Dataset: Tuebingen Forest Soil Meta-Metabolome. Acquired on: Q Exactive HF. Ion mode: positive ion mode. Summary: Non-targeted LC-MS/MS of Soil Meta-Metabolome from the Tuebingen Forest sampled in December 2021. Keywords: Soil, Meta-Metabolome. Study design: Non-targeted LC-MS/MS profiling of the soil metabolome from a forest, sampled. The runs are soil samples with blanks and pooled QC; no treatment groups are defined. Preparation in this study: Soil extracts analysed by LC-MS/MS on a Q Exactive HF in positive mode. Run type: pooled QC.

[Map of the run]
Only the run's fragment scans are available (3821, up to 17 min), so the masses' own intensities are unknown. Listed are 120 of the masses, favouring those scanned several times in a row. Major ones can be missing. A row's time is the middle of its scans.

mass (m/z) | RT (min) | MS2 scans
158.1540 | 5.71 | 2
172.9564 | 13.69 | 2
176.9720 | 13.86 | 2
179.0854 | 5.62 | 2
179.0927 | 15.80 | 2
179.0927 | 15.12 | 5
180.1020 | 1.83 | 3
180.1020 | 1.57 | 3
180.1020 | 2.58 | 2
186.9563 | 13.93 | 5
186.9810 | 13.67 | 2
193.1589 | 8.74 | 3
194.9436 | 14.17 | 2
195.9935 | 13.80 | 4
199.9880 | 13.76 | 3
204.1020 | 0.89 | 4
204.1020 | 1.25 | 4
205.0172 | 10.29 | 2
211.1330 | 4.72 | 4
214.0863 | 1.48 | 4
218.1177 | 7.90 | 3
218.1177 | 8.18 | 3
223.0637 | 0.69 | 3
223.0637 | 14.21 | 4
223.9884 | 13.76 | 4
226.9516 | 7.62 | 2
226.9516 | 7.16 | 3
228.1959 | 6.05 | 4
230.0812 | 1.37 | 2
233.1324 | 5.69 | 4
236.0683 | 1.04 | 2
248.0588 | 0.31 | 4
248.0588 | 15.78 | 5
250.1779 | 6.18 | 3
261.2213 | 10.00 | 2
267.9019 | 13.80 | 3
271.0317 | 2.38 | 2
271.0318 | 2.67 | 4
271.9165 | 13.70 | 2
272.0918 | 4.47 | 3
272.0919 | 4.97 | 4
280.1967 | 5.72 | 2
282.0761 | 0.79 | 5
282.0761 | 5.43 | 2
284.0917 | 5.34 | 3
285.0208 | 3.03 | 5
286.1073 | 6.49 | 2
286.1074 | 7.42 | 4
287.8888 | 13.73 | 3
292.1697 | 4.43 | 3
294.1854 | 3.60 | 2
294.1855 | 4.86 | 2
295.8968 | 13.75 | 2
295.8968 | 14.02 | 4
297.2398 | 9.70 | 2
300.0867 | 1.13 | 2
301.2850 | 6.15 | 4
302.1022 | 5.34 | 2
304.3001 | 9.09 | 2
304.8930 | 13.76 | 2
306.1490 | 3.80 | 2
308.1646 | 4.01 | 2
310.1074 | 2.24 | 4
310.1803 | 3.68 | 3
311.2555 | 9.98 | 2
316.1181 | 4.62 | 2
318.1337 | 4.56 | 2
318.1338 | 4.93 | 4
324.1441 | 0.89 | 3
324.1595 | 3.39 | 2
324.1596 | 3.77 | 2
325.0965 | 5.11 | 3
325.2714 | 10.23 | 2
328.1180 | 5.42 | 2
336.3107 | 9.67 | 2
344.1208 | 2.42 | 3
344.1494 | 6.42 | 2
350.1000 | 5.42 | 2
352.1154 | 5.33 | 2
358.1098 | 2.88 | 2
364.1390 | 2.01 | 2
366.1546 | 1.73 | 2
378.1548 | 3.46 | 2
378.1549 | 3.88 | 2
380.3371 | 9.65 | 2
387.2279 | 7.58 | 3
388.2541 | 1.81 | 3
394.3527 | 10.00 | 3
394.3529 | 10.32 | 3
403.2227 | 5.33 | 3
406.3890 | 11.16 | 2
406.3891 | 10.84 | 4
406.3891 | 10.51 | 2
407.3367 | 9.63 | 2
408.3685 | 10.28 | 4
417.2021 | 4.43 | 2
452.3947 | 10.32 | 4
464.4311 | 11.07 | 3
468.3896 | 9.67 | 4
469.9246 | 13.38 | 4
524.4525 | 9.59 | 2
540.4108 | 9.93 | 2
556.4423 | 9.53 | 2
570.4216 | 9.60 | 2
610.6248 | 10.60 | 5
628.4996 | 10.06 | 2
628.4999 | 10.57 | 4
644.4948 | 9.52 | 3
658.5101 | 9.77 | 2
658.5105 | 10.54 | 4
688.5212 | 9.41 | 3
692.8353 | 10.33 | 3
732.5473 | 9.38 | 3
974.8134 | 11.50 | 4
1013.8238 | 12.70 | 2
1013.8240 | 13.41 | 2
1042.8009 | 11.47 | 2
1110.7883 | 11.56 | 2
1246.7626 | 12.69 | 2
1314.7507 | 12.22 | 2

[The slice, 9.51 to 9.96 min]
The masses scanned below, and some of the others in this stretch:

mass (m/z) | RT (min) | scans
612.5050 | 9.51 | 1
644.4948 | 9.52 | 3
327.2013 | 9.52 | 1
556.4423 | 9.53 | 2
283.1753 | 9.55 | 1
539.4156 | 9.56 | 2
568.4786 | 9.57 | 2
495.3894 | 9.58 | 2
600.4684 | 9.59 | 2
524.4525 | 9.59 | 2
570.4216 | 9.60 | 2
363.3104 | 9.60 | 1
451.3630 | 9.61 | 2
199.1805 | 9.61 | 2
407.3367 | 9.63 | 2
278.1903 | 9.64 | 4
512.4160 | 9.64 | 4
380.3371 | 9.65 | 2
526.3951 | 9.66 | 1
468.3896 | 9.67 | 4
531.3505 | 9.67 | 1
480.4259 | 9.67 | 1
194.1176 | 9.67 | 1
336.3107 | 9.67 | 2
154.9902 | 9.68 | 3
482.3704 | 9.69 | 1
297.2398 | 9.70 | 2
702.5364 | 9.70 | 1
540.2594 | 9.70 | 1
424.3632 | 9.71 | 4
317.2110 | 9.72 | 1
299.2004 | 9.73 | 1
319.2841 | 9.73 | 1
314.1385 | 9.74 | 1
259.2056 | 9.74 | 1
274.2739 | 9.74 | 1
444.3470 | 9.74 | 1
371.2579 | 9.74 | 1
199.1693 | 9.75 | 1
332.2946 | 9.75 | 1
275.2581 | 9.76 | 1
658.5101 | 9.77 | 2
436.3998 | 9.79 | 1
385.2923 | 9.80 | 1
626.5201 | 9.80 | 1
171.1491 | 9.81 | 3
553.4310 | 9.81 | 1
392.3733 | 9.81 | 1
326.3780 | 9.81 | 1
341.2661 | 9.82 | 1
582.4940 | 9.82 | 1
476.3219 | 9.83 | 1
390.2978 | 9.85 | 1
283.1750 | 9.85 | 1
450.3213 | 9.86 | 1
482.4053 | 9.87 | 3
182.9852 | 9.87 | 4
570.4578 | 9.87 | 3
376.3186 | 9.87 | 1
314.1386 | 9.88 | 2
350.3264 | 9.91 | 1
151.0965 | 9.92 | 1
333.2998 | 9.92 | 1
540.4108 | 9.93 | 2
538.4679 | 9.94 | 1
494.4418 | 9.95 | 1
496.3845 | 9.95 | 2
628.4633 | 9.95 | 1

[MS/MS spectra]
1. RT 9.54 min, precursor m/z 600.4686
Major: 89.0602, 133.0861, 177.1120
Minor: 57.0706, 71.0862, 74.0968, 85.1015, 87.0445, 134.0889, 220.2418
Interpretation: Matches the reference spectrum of Polidocanol. Formula C30H62O10, ion [M+NH4]+, structure CCCCCCCCCCCCOCCOCCOCCOCCOCCOCCOCCOCCOCCO. Chain, branch and double-bond positions are not determined. Belongs to Organic oxygen compounds > Organooxygen compounds.
Peaks:
- m/z 57.0706 C4H9+
- m/z 71.0862 C5H11+
- m/z 85.1015 C6H13+
- m/z 89.0602 C4H9O2+
- m/z 133.0861 C6H13O3+
- m/z 177.1120 C8H17O4+

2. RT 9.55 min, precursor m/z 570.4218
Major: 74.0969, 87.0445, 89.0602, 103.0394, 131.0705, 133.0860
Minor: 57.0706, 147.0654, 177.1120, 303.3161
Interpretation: Ion C28H60NO10+, likely [M+NH4]+ of C28H56O10; structure open. Estimated probability 0.97. Likely class: Carboxylic acids and derivatives.
Possible structures for C28H56O10 [M+NH4]+ (probability):
- CCCCCCCCCCCCOC(=O)COCCOCCOCCOCCOCCOCCOCCO (in silico), p=0.12
- CCCCCCCCCCCCOCCOCCOCCOCCOCCOCCOCCOCC(=O)O, p=0.05
- something else, p=0.83
Peaks:
- m/z 57.0706 C4H9+
- m/z 87.0445 C4H7O2+
- m/z 89.0602 C4H9O2+
- m/z 103.0394 C4H7O3+
- m/z 131.0705 C6H11O3+
- m/z 133.0860 C6H13O3+
- m/z 147.0654 C6H11O4+
- m/z 177.1120 C8H17O4+

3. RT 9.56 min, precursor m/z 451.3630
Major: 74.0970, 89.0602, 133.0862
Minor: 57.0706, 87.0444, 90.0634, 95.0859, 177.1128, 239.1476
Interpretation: [M+H]+ of C24H50O7; a weak lead is Hexaethylene glycol monododecyl ether, CCCCCCCCCCCCOCCOCCOCCOCCOCCOCCO or something close to it. Estimated probability 0.62. Likely class: Organooxygen compounds.
Peaks:
- m/z 57.0706 C4H9+
- m/z 87.0444 C4H7O2+

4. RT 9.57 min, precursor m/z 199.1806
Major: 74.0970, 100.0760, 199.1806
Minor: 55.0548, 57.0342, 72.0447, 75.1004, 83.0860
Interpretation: Ion C11H23N2O+, likely [M+H]+ of C11H22N2O; structure open. Estimated probability 0.95. Likely class: Organic carbonic acids and derivatives.
Possible structures for C11H22N2O [M+H]+ (probability):
- 3-cyclohexyl-1,1-diethylurea, CCN(CC)C(=O)NC1CCCCC1, p=0.20
- something else, p=0.80
Peaks:
- m/z 72.0447 C3H6NO+ loss of C8H17N
- m/z 74.0970 C4H12N+ loss of C7H11NO
- m/z 83.0860 C6H11+ loss of C5H12N2O
- m/z 100.0760 C5H10NO+ loss of C6H13N
- m/z 199.1806 C11H23N2O+ precursor

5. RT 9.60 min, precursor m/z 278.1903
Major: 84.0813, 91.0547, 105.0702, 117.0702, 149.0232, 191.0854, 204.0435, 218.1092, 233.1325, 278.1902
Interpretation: Composition C20H24N+; not identified further. Estimated probability 1.00. Likely class: Dibenzocycloheptenes.
Peaks:
- m/z 84.0813 C5H10N+ loss of C15H14
- m/z 91.0547 C7H7+ loss of C13H17N
- m/z 105.0702 C8H9+ loss of C12H15N
- m/z 117.0702 C9H9+ loss of C11H15N
- m/z 191.0854 C15H11+ loss of C5H13N
- m/z 218.1092 C17H14+•
- m/z 233.1325 C18H17+ loss of C2H7N
- m/z 278.1902 C20H24N+ precursor

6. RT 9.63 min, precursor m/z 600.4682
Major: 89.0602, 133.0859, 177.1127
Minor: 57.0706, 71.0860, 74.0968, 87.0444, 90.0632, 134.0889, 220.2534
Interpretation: Composition C30H66NO10+; not identified further. Estimated probability 0.99.
Peaks:
- m/z 57.0706 C4H9+
- m/z 71.0860 C5H11+
- m/z 87.0444 C4H7O2+
- m/z 89.0602 C4H9O2+
- m/z 133.0859 C6H13O3+
- m/z 177.1127 C8H17O4+

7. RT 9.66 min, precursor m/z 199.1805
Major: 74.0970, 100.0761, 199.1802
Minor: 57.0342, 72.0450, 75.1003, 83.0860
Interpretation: Ion C11H23N2O+, likely [M+H]+ of C11H22N2O; structure open. Estimated probability 0.96. Likely class: Organic carbonic acids and derivatives.
Possible structures for C11H22N2O [M+H]+ (probability):
- 3-cyclohexyl-1,1-diethylurea, CCN(CC)C(=O)NC1CCCCC1, p=0.20
- something else, p=0.80
Peaks:
- m/z 72.0450 C3H6NO+ loss of C8H17N
- m/z 74.0970 C4H12N+ loss of C7H11NO
- m/z 83.0860 C6H11+ loss of C5H12N2O
- m/z 100.0761 C5H10NO+ loss of C6H13N
- m/z 199.1802 C11H23N2O+ precursor

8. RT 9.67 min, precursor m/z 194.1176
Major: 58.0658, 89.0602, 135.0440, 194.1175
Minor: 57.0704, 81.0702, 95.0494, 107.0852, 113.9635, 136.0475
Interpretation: Composition C11H16NO2+; not identified further. Estimated probability 1.00.
Possible structures for C11H16NO2 [M]+ (probability):
- (4-carboxyphenyl)methyl-trimethylazanium, C[N+](C)(C)Cc1ccc(C(=O)O)cc1, p=0.15
- something else, p=0.85
Peaks:
- m/z 57.0704 C4H9+ loss of C7H7NO2
- m/z 58.0658 C3H8N+ loss of C8H8O2
- m/z 81.0702 C6H9+ loss of C5H7NO2
- m/z 95.0494 C6H7O+ loss of C5H9NO
- m/z 107.0852 C8H11+ loss of C3H5NO2
- m/z 135.0440 C8H7O2+ loss of C3H9N
- m/z 194.1175 C11H16NO2+ precursor

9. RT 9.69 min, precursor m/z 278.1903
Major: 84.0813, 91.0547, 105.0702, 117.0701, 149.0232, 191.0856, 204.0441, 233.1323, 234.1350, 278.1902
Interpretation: Composition C20H24N+; not identified further. Estimated probability 1.00. Likely class: Dibenzocycloheptenes.
Peaks:
- m/z 84.0813 C5H10N+ loss of C15H14
- m/z 91.0547 C7H7+ loss of C13H17N
- m/z 105.0702 C8H9+ loss of C12H15N
- m/z 117.0701 C9H9+ loss of C11H15N
- m/z 191.0856 C15H11+ loss of C5H13N
- m/z 233.1323 C18H17+ loss of C2H7N
- m/z 278.1902 C20H24N+ precursor

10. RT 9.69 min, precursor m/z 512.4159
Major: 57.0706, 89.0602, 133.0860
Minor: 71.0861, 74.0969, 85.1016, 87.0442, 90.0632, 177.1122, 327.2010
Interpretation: Ion C26H58NO8+, likely [M+NH4]+ of C26H54O8; structure open. Estimated probability 0.92.
Possible structures for C26H54O8 [M+NH4]+ (probability):
- Dodecylheptaglycol, CCCCCCCCCCCCOCCOCCOCCOCCOCCOCCOCCO, p=0.32
- CCCCCCCCCCC(C)OCCOCCOCCOCCOCCOCCOCCO (in silico), p=0.04
- something else, p=0.64
Peaks:
- m/z 57.0706 C4H9+
- m/z 71.0861 C5H11+
- m/z 85.1016 C6H13+
- m/z 89.0602 C4H9O2+
- m/z 133.0860 C6H13O3+
- m/z 177.1122 C8H17O4+
- m/z 327.2010 C14H31O8+ loss of C12H27N

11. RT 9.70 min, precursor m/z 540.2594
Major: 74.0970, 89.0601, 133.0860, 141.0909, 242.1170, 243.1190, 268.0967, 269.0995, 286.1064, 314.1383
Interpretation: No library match. No formula scored well. Small ions: 141.0909 C8H13O2+, 133.0860 C6H13O3+, 89.0601 C4H9O2+, 74.0970 C4H12N+.

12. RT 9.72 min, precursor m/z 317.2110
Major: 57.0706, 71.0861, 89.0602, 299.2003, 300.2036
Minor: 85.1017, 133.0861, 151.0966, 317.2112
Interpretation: Ion C20H29O3+, likely [M+H]+ of C20H28O3; structure open. Estimated probability 0.98.
Peaks:
- m/z 57.0706 C4H9+
- m/z 71.0861 C5H11+
- m/z 85.1017 C6H13+
- m/z 299.2003 C20H27O2+ loss of H2O
- m/z 317.2112 C20H29O3+ precursor

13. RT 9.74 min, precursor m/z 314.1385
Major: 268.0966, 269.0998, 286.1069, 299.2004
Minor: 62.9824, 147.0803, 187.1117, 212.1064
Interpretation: [M+H]+ of C18H19NO4, probably Coumarin 314, CCOC(=O)c1cc2cc3c4c(c2oc1=O)CCCN4CCC3. Some main peaks are unassigned, so the spectrum may be mixed.

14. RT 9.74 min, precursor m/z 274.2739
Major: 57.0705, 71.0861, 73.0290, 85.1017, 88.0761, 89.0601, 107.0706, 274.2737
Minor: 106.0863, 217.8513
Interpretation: Composition C16H36NO2+; not identified further. Estimated probability 1.00.
Peaks:
- m/z 57.0705 C4H9+
- m/z 71.0861 C5H11+
- m/z 73.0290 C3H5O2+
- m/z 85.1017 C6H13+ loss of C10H23NO2
- m/z 274.2737 C16H36NO2+ precursor

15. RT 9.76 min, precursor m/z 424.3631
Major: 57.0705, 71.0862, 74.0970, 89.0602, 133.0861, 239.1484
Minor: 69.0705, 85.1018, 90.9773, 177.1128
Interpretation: Composition C22H50NO6+; not identified further. Estimated probability 0.98. Likely class: Organooxygen compounds.
Peaks:
- m/z 57.0705 C4H9+
- m/z 69.0705 C5H9+
- m/z 71.0862 C5H11+
- m/z 85.1018 C6H13+
- m/z 239.1484 C10H23O6+ loss of C12H27N

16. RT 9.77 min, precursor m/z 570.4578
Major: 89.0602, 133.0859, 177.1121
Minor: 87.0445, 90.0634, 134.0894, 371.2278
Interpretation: Ion C29H64NO9+, likely [M+NH4]+ of C29H60O9; structure open. Estimated probability 0.96.
Possible structures for C29H60O9 [M+NH4]+ (probability):
- CCCCCCCCCCCC(C)OCCOCCOCCOCCOCCOCCOCCOCCO, p=0.26
- CCCCCCCCCCCCCOCCOCCOCCOCCOCCOCCOCCOCCO, p=0.14
- CCCCCCCCCCC(CC)OCCOCCOCCOCCOCCOCCOCCOCCO (in silico), p=0.04
- CCCCCCC(CCCCCC)OCCOCCOCCOCCOCCOCCOCCOCCO (in silico), p=0.03
- something else, p=0.53
Peaks:
- m/z 87.0445 C4H7O2+
- m/z 89.0602 C4H9O2+
- m/z 133.0859 C6H13O3+
- m/z 177.1121 C8H17O4+

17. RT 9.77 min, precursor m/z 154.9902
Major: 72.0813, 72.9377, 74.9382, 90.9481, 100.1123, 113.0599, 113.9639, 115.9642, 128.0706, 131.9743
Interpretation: Likely inorganic or metal-containing ion. Estimated probability 0.80.

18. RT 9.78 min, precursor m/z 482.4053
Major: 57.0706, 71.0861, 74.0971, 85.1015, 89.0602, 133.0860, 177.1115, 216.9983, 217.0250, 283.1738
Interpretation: Composition C25H56NO7+; not identified further. Estimated probability 0.95. Likely class: Organooxygen compounds.
Peaks:
- m/z 57.0706 C4H9+
- m/z 71.0861 C5H11+
- m/z 85.1015 C6H13+

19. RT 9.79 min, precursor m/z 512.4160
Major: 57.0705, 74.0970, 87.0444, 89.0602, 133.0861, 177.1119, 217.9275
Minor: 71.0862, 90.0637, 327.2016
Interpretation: [M+NH4]+ of C26H54O8; a weak lead is Dodecylheptaglycol, CCCCCCCCCCCCOCCOCCOCCOCCOCCOCCOCCO or something close to it. Estimated probability 0.57.
Peaks:
- m/z 57.0705 C4H9+
- m/z 71.0862 C5H11+
- m/z 87.0444 C4H7O2+
- m/z 89.0602 C4H9O2+
- m/z 133.0861 C6H13O3+
- m/z 177.1119 C8H17O4+
- m/z 327.2016 C14H31O8+ loss of C12H27N

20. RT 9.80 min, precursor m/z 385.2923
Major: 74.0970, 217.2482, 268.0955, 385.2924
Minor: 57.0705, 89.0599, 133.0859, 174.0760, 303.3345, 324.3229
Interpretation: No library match. No formula scored well. Small ions: 133.0859 C6H13O3+, 89.0599 C4H9O2+.

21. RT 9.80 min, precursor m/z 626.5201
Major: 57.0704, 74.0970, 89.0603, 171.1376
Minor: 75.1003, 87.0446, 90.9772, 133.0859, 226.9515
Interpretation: Ion formula probably C33H72NO9+. This spectrum alone may not be enough to confirm it. Estimated probability 0.77.
Peaks:
- m/z 57.0704 C4H9+
- m/z 171.1376 C10H19O2+

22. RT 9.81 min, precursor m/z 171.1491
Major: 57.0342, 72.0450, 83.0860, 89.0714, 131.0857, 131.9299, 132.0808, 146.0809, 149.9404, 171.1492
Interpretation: Ion C9H19N2O+, likely [M+H]+ of C9H18N2O; structure open. Estimated probability 0.78.
Possible structures for C9H18N2O [M+H]+ (probability):
- 3-Cyclohexyl-1,1-dimethylurea, CN(C)C(=O)NC1CCCCC1, p=0.16
- something else, p=0.84
Peaks:
- m/z 57.0342 C3H5O+ loss of C6H14N2
- m/z 72.0450 C3H6NO+ loss of C6H13N
- m/z 83.0860 C6H11+ loss of C3H8N2O
- m/z 89.0714 C3H9N2O+ loss of C6H10
- m/z 171.1492 C9H19N2O+ precursor

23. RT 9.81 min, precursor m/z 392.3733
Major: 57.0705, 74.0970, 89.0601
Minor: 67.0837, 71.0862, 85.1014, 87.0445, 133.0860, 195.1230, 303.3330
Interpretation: Ion formula probably C22H50NO4+. Estimated probability 0.89. Likely class: Organooxygen compounds.
Peaks:
- m/z 57.0705 C4H9+
- m/z 71.0862 C5H11+

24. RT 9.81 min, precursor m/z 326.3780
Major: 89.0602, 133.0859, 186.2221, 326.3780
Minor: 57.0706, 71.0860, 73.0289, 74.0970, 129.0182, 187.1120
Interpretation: Composition C22H48N+; not identified further.

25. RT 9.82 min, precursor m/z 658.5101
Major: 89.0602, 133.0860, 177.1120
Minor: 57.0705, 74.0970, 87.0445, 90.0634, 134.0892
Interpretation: Ion C33H72NO11+, likely [M+NH4]+ of C33H68O11; structure open. Estimated probability 0.77.
Possible structures for C33H68O11 [M+NH4]+ (probability):
- C13-Alcohol-10-ethoxylate, CCCCCCCCCCCCCOCCOCCOCCOCCOCCOCCOCCOCCOCCOCCO, p=0.23
- CCCCCCCCCCCC(C)OCCOCCOCCOCCOCCOCCOCCOCCOCCOCCO, p=0.20
- CC(C)CCCCCCCCCCOCCOCCOCCOCCOCCOCCOCCOCCOCCOCCO, p=0.05
- something else, p=0.52
Peaks:
- m/z 57.0705 C4H9+
- m/z 87.0445 C4H7O2+
- m/z 89.0602 C4H9O2+
- m/z 133.0860 C6H13O3+
- m/z 177.1120 C8H17O4+

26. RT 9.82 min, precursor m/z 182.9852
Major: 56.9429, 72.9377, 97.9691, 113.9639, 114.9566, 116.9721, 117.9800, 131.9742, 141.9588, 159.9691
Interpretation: Likely inorganic or metal-containing ion. Estimated probability 0.80.

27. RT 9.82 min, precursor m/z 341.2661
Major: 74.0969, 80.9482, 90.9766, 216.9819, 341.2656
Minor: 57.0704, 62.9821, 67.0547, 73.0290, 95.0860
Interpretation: Ion formula probably C18H38NaO4+. Another ion of the same compound would help confirm this.

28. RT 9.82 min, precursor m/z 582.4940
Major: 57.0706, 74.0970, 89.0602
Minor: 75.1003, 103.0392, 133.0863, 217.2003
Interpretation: Ion formula probably C31H68NO8+. Estimated probability 0.66.
Peaks:
- m/z 57.0706 C4H9+

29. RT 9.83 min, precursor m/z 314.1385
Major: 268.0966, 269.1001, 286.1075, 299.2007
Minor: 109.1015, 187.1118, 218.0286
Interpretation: [M+H]+ of C18H19NO4, probably Coumarin 314, CCOC(=O)c1cc2cc3c4c(c2oc1=O)CCCN4CCC3. Estimated probability 0.88.
Possible structures for C18H19NO4 [M+H]+ (probability):
- Coumarin 314, CCOC(=O)c1cc2cc3c4c(c2oc1=O)CCCN4CCC3, p=0.88
- something else, p=0.12
Peaks:
- m/z 187.1118 C13H15O+ loss of C5H5NO3
- m/z 268.0966 C16H14NO3+ loss of C2H6O
- m/z 286.1075 C16H16NO4+ loss of C2H4

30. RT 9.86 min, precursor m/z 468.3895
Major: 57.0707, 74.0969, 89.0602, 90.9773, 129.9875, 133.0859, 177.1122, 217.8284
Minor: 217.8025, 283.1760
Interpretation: This mass peaks at the same time as that of scan 3, and together they fit one molecule, C24H50O7, as [M+H]+ there and [M+NH4]+ here. That would make the ion C24H54NO7+.
Peaks:
- m/z 57.0707 C4H9+
- m/z 283.1760 C12H27O7+ loss of C12H27N

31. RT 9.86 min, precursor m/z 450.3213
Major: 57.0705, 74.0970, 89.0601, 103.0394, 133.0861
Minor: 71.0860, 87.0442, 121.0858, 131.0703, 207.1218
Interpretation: Ion formula probably C26H44NO5+. Estimated probability 0.83.
Peaks:
- m/z 57.0705 C4H9+
- m/z 71.0860 C5H11+
- m/z 74.0970 C4H12N+
- m/z 87.0442 C4H7O2+
- m/z 103.0394 C4H7O3+
- m/z 121.0858 C5H13O3+
- m/z 131.0703 C6H11O3+

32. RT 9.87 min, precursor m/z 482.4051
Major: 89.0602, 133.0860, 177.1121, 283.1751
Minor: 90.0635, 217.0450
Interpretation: Ion C25H56NO7+, likely [M+NH4]+ of C25H52O7; structure open. Estimated probability 0.91. Likely class: Organooxygen compounds.
Possible structures for C25H52O7 [M+NH4]+ (probability):
- CCCCCCCCCCCCCOCCOCCOCCOCCOCCOCCO, p=0.28
- CCCCCCCCCCCC(C)OCCOCCOCCOCCOCCOCCO (in silico), p=0.06
- something else, p=0.66
Peaks:
- m/z 283.1751 C12H27O7+ loss of C13H29N

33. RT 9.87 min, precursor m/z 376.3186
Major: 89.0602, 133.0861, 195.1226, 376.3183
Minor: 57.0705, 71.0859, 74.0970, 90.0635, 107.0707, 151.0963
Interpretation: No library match. No formula scored well. Small ions: 133.0861 C6H13O3+, 107.0707 C4H11O3+, 89.0602 C4H9O2+, 74.0970 C4H12N+.

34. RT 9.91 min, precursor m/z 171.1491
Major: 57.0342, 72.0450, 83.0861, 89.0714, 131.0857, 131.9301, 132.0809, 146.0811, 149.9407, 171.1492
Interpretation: Ion C9H19N2O+, likely [M+H]+ of C9H18N2O; structure open. Estimated probability 0.78.
Possible structures for C9H18N2O [M+H]+ (probability):
- 3-Cyclohexyl-1,1-dimethylurea, CN(C)C(=O)NC1CCCCC1, p=0.16
- something else, p=0.84
Peaks:
- m/z 57.0342 C3H5O+ loss of C6H14N2
- m/z 72.0450 C3H6NO+ loss of C6H13N
- m/z 83.0861 C6H11+ loss of C3H8N2O
- m/z 89.0714 C3H9N2O+ loss of C6H10
- m/z 171.1492 C9H19N2O+ precursor

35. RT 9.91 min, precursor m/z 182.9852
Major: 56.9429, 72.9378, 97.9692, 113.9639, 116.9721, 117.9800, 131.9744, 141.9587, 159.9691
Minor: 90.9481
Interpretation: Likely inorganic or metal-containing ion. Estimated probability 0.80.

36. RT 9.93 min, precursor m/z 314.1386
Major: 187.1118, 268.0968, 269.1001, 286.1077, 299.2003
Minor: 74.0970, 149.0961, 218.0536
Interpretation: [M+H]+ of C18H19NO4, probably Coumarin 314, CCOC(=O)c1cc2cc3c4c(c2oc1=O)CCCN4CCC3. Estimated probability 0.88. Likely class: Coumarins and derivatives.
Possible structures for C18H19NO4 [M+H]+ (probability):
- Coumarin 314, CCOC(=O)c1cc2cc3c4c(c2oc1=O)CCCN4CCC3, p=0.88
- something else, p=0.12
Peaks:
- m/z 187.1118 C13H15O+ loss of C5H5NO3
- m/z 268.0968 C16H14NO3+ loss of C2H6O
- m/z 286.1077 C16H16NO4+ loss of C2H4

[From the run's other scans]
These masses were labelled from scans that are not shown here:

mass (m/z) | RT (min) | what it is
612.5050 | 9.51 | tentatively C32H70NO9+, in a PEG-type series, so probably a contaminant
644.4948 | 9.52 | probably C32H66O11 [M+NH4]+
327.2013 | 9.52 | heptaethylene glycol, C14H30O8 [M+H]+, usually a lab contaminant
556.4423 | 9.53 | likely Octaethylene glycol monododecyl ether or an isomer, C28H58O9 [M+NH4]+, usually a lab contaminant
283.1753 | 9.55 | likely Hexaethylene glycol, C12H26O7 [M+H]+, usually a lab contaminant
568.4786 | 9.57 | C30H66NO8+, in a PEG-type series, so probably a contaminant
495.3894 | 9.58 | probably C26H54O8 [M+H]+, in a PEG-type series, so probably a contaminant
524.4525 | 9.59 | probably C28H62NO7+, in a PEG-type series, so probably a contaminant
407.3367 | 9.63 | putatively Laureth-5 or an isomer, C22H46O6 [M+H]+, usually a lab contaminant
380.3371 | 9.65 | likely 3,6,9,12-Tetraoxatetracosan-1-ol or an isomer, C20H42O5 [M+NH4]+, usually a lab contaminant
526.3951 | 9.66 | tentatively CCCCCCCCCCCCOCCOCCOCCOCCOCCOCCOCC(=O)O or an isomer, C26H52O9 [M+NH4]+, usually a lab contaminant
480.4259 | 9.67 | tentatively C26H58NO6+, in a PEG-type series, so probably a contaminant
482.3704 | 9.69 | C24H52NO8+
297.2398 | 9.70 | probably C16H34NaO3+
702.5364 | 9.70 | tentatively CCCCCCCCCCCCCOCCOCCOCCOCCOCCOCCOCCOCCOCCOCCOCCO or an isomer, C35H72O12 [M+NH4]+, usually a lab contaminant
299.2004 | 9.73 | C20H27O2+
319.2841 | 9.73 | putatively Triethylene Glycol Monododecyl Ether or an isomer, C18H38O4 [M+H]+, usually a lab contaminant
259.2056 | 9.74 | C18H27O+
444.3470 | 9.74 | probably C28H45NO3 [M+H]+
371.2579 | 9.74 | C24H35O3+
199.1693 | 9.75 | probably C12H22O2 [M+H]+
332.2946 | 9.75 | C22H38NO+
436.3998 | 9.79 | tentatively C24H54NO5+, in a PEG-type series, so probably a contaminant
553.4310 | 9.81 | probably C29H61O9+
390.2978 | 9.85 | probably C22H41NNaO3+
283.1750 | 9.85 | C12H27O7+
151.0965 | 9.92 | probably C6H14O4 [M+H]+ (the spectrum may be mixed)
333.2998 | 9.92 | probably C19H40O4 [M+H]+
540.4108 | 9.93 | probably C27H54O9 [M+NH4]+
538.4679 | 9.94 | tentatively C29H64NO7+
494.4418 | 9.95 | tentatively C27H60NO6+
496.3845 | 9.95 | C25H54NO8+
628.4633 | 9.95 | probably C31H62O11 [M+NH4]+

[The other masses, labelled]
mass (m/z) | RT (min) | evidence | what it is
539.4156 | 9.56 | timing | probably [M+H]+ of the molecule that gives 556.4423 (likely Octaethylene glycol monododecyl ether or an isomer), usually a lab contaminant
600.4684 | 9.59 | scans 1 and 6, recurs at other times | putatively Polidocanol or an isomer, C30H62O10 [M+NH4]+, usually a lab contaminant (perhaps background, or a peak's tail)
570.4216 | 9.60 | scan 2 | probably C28H56O10 [M+NH4]+
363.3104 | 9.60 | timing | probably [M+H]+ of the molecule that gives 380.3371 (likely 3,6,9,12-Tetraoxatetracosan-1-ol or an isomer), usually a lab contaminant
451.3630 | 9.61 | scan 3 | tentatively Hexaethylene glycol monododecyl ether or an isomer, C24H50O7 [M+H]+, usually a lab contaminant
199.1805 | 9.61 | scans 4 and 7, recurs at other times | probably C11H22N2O [M+H]+ (perhaps background, or a peak's tail)
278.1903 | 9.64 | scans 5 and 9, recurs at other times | C20H24N+ (perhaps background, or a peak's tail)
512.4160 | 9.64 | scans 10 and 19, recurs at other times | tentatively Dodecylheptaglycol or an isomer, C26H54O8 [M+NH4]+, usually a lab contaminant (perhaps background, or a peak's tail)
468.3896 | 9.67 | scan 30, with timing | probably [M+NH4]+ of the molecule that gives 451.3630 (tentatively Hexaethylene glycol monododecyl ether or an isomer), usually a lab contaminant
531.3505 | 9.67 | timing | probably [M+Na]+ of the molecule that gives 526.3951 (tentatively CCCCCCCCCCCCOCCOCCOCCOCCOCCOCCOCC(=O)O or an isomer), usually a lab contaminant
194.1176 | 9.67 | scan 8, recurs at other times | C11H16NO2+ (perhaps background, or a peak's tail)
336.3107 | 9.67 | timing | probably [M+NH4]+ of the molecule that gives 319.2841 (putatively Triethylene Glycol Monododecyl Ether or an isomer), usually a lab contaminant
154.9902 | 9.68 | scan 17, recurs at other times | probably an inorganic or metal-containing ion (perhaps background, or a peak's tail)
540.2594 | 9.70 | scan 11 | unassigned
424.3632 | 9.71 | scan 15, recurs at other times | C22H50NO6+ (perhaps background, or a peak's tail)
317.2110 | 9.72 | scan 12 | probably C20H28O3 [M+H]+
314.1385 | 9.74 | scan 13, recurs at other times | likely Coumarin 314, C18H19NO4 [M+H]+ (the spectrum may be mixed), usually a lab contaminant (perhaps background, or a peak's tail)
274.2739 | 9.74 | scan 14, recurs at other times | C16H36NO2+ (perhaps background, or a peak's tail)
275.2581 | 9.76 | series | likely a PEG-type polymer or detergent, one of a series with steps of C2H4O
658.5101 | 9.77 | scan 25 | probably C33H68O11 [M+NH4]+
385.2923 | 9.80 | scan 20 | unassigned
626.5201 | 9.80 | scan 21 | tentatively C33H72NO9+
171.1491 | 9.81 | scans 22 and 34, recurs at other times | probably C9H18N2O [M+H]+ (perhaps background, or a peak's tail)
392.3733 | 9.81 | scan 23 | tentatively C22H50NO4+, in a PEG-type series, so probably a contaminant
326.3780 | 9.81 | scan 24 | probably C22H48N+
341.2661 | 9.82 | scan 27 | tentatively C18H38NaO4+
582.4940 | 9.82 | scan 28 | tentatively C31H68NO8+
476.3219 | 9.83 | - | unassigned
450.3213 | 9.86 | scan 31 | tentatively C26H44NO5+
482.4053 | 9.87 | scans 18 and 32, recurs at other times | probably C25H52O7 [M+NH4]+ (perhaps background, or a peak's tail)
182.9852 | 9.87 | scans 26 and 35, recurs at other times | probably an inorganic or metal-containing ion (perhaps background, or a peak's tail)
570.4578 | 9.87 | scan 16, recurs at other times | probably C29H60O9 [M+NH4]+ (perhaps background, or a peak's tail)
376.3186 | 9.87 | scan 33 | unassigned
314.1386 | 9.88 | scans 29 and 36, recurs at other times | likely Coumarin 314, C18H19NO4 [M+H]+, usually a lab contaminant (perhaps background, or a peak's tail)
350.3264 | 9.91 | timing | probably [M+NH4]+ of the molecule that gives 333.2998 (C19H40O4)

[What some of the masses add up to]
- At 9.53 min, 2 masses probably come from one molecule, likely Octaethylene glycol monododecyl ether or an isomer (C28H58O9), usually a lab contaminant: 556.4423 [M+NH4]+ and 539.4156 [M+H]+.
- At 9.61 min, 2 masses probably come from one molecule, tentatively Hexaethylene glycol monododecyl ether or an isomer (C24H50O7), usually a lab contaminant: 451.3630 [M+H]+ and 468.3896 [M+NH4]+.
- At 9.65 min, 2 masses probably come from one molecule, likely 3,6,9,12-Tetraoxatetracosan-1-ol or an isomer (C20H42O5), usually a lab contaminant: 380.3371 [M+NH4]+ and 363.3104 [M+H]+.
- At 9.66 min, 2 masses probably come from one molecule, tentatively CCCCCCCCCCCCOCCOCCOCCOCCOCCOCCOCC(=O)O or an isomer (C26H52O9), usually a lab contaminant: 526.3951 [M+NH4]+ and 531.3505 [M+Na]+.
- At 9.73 min, 2 masses probably come from one molecule, putatively Triethylene Glycol Monododecyl Ether or an isomer (C18H38O4), usually a lab contaminant: 319.2841 [M+H]+ and 336.3107 [M+NH4]+.
- At 9.92 min, 2 masses probably come from one molecule, C19H40O4: 333.2998 [M+H]+ and 350.3264 [M+NH4]+.